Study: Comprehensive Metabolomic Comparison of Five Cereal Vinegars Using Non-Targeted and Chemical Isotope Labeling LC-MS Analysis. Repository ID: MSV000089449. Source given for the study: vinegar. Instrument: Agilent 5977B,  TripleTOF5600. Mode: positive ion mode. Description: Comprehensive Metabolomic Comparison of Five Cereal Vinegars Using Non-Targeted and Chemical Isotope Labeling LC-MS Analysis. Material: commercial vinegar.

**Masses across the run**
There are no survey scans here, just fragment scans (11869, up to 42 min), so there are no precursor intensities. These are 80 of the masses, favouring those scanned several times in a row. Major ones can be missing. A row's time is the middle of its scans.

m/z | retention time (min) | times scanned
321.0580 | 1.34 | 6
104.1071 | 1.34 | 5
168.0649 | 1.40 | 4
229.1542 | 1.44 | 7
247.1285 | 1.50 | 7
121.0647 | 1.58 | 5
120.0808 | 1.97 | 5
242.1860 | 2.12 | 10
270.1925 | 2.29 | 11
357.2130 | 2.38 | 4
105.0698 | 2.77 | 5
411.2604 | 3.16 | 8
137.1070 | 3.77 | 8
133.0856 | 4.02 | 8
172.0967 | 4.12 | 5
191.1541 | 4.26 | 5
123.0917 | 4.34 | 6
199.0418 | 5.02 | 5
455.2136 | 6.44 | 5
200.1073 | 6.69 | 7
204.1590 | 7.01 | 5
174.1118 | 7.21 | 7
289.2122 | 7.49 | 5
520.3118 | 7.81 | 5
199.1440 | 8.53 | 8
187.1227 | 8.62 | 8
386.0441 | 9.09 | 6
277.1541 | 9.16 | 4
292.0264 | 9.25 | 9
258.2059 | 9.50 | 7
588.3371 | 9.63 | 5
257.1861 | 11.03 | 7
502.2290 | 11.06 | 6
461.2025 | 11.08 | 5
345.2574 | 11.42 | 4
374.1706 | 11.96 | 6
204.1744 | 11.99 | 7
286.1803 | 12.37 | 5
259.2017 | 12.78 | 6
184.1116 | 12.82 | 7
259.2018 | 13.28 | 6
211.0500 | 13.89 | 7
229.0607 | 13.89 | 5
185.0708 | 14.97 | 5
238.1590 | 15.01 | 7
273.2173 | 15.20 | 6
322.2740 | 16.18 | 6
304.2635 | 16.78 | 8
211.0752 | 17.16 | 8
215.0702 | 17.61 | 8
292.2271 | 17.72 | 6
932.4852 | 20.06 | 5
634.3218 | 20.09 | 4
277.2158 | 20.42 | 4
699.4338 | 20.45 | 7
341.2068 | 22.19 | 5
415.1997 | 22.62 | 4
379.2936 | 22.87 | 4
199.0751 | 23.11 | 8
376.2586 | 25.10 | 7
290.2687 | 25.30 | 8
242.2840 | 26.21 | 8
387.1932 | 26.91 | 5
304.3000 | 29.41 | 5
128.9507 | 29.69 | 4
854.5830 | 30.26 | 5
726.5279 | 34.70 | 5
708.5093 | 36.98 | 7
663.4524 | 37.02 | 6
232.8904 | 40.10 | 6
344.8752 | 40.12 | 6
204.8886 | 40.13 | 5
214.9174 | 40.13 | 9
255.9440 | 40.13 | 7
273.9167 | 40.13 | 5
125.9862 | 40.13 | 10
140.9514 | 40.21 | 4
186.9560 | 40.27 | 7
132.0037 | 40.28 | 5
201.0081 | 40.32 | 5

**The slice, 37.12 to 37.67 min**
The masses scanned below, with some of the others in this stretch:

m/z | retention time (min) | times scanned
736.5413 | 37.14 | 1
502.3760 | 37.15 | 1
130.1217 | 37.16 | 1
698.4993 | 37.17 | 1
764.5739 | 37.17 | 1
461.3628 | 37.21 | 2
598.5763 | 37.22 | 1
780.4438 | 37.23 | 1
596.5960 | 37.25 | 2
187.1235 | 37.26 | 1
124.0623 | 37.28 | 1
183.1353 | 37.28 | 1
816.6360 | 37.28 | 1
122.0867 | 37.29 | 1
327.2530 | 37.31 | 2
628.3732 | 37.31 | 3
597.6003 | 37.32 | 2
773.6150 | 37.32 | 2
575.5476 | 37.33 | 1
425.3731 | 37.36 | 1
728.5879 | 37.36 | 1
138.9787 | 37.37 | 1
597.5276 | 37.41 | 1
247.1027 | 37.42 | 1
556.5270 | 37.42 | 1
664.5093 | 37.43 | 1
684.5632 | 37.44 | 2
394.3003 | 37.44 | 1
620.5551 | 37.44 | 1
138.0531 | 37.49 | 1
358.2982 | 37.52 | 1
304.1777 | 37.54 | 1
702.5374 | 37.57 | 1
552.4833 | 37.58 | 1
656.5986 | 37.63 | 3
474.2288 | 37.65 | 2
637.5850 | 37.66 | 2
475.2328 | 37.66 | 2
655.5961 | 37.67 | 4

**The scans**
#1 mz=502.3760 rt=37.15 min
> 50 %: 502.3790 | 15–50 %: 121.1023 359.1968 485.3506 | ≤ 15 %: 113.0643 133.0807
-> Losses from the precursor: NH3 to 485.3506. Low-mass fragments fit 121.1023 C9H13+.

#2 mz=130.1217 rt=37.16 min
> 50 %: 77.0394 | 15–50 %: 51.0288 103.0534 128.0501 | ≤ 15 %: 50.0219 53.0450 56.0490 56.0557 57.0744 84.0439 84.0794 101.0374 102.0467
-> Best ion formula, uncertain: C7H16NO+. This spectrum alone may not be enough to confirm it. Some main peaks are unassigned, so the spectrum may be mixed.

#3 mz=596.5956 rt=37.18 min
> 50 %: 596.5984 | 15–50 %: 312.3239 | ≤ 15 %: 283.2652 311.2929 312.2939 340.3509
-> Ion formula C38H78NO3+; adduct and structure open.
Peaks: 283.2652 C18H35O2+; 311.2929 C20H39O2+; 312.3239 C20H42NO+; 596.5984 C38H78NO3+ precursor

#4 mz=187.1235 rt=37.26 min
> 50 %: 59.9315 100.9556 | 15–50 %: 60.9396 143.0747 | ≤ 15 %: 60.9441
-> Best ion formula, uncertain: C12H15N2+. Some main peaks are unassigned, so the spectrum may be mixed.

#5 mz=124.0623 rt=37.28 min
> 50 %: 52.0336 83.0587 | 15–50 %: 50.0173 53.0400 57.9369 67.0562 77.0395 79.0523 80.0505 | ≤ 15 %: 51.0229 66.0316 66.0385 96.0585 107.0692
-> Low-mass fragments fit 80.0505 C5H6N+, 77.0395 C6H5+.

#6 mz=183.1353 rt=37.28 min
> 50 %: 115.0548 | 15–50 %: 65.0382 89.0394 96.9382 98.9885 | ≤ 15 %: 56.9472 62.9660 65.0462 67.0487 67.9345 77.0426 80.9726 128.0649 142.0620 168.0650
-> Unassigned.

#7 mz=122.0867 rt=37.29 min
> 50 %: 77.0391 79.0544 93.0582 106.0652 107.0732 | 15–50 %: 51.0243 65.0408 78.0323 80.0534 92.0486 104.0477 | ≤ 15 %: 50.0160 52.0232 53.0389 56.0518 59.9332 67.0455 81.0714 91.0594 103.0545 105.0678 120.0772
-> No annotation.

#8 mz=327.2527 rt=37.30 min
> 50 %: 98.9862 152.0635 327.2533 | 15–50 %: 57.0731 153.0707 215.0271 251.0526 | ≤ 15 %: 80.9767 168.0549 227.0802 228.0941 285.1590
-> Best ion formula, uncertain: C19H35O4+. This spectrum alone may not be enough to confirm it.

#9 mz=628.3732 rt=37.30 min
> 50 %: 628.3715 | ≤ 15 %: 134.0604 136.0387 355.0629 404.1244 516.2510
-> C38H49N3O5, seen as [M+H]+; assigned to Bemotrizinol, CCCCC(CC)COc1ccc(-c2nc(-c3ccc(OC)cc3)nc(-c3ccc(OCC(CC)CCCC)cc3O)n2)c(O)c1. Class: Phenol ethers.
Peaks: 134.0604 C8H8NO+; 136.0387 C7H6NO2+; 404.1244 C22H18N3O5+; 516.2510 C30H34N3O5+; 628.3715 C38H50N3O5+ precursor
Ranked candidates for C38H49N3O5 [M+H]+: Bemotrizinol, CCCCC(CC)COc1ccc(-c2nc(-c3ccc(OC)cc3)nc(-c3ccc(OCC(CC)CCCC)cc3O)n2)c(O)c1 0.94; other 0.06

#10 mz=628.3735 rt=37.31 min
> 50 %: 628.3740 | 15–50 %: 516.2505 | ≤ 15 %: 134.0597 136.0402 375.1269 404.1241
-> C38H49N3O5, seen as [M+H]+; assigned to Bemotrizinol, CCCCC(CC)COc1ccc(-c2nc(-c3ccc(OC)cc3)nc(-c3ccc(OCC(CC)CCCC)cc3O)n2)c(O)c1.
Peaks: 134.0597 C8H8NO+; 136.0402 C7H6NO2+; 404.1241 C22H18N3O5+; 516.2505 C30H34N3O5+; 628.3740 C38H50N3O5+ precursor
Ranked candidates for C38H49N3O5 [M+H]+: Bemotrizinol, CCCCC(CC)COc1ccc(-c2nc(-c3ccc(OC)cc3)nc(-c3ccc(OCC(CC)CCCC)cc3O)n2)c(O)c1 0.94; other 0.06

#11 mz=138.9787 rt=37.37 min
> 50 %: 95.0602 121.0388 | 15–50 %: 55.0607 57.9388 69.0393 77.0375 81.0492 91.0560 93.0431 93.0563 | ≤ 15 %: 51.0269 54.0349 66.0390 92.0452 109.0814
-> Unknown.

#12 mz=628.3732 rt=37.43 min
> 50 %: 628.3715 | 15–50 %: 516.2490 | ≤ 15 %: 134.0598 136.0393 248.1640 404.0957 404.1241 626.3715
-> Neutral formula C38H49N3O5 ([M+H]+); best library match Bemotrizinol, SMILES CCCCC(CC)COc1ccc(-c2nc(-c3ccc(OC)cc3)nc(-c3ccc(OCC(CC)CCCC)cc3O)n2)c(O)c1.
Peaks: 134.0598 C8H8NO+; 136.0393 C7H6NO2+; 248.1640 C15H22NO2+; 404.1241 C22H18N3O5+; 516.2490 C30H34N3O5+; 628.3715 C38H50N3O5+ precursor

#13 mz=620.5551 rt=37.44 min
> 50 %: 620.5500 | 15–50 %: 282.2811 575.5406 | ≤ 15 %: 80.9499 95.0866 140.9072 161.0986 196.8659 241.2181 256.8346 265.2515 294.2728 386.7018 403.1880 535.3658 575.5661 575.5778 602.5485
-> Losses from the precursor: H2O to 602.5485. Low-mass fragments fit 95.0866 C7H11+. Candidate ion formulas, none certain: C39H74NO4+ 0.12.

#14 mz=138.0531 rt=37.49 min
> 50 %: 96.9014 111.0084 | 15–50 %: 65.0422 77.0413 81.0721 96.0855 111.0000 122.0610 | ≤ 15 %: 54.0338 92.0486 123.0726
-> Losses from the precursor: CH2O2 to 92.0486. Low-mass fragments fit 54.0338 C3H4N+.

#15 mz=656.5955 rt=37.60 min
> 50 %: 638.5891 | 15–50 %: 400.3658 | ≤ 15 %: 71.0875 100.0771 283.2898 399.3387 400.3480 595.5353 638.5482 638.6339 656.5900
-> Best ion formula, uncertain: C39H79N2O5+. What was isolated is the M+1 isotope of that ion.

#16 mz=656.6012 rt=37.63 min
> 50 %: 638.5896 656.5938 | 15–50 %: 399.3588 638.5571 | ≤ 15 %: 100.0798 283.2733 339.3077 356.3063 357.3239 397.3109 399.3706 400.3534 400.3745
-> Ion formula C39H79N2O5+; adduct and structure open. What was isolated is the M+1 isotope of that ion.

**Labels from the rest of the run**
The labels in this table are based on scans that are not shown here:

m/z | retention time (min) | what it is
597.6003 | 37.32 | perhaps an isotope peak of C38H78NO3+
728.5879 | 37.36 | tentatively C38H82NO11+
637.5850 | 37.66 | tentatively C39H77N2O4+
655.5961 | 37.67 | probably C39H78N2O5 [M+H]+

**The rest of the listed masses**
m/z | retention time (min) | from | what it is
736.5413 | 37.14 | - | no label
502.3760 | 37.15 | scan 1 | no label
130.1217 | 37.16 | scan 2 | tentatively C7H16NO+ (the spectrum may be mixed)
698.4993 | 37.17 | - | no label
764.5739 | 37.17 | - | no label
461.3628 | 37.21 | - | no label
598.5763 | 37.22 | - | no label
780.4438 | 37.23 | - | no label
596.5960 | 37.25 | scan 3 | C38H78NO3+
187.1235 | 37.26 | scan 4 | tentatively C12H15N2+ (the spectrum may be mixed)
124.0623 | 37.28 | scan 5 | no label
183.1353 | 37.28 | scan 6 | no label
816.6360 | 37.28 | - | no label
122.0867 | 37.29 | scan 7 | no label
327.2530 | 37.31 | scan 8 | tentatively C19H35O4+
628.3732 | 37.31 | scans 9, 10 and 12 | Bemotrizinol, C38H49N3O5 [M+H]+, usually a lab contaminant
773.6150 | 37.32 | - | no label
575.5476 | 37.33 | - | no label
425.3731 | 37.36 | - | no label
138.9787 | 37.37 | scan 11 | no label
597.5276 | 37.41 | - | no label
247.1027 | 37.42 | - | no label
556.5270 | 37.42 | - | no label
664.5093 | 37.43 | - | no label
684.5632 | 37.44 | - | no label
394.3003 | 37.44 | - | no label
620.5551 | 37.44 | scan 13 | no label
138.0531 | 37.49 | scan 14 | no label
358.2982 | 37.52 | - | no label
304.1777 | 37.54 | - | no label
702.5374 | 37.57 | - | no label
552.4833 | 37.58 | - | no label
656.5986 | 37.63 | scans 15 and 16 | perhaps an isotope peak of C39H79N2O5+
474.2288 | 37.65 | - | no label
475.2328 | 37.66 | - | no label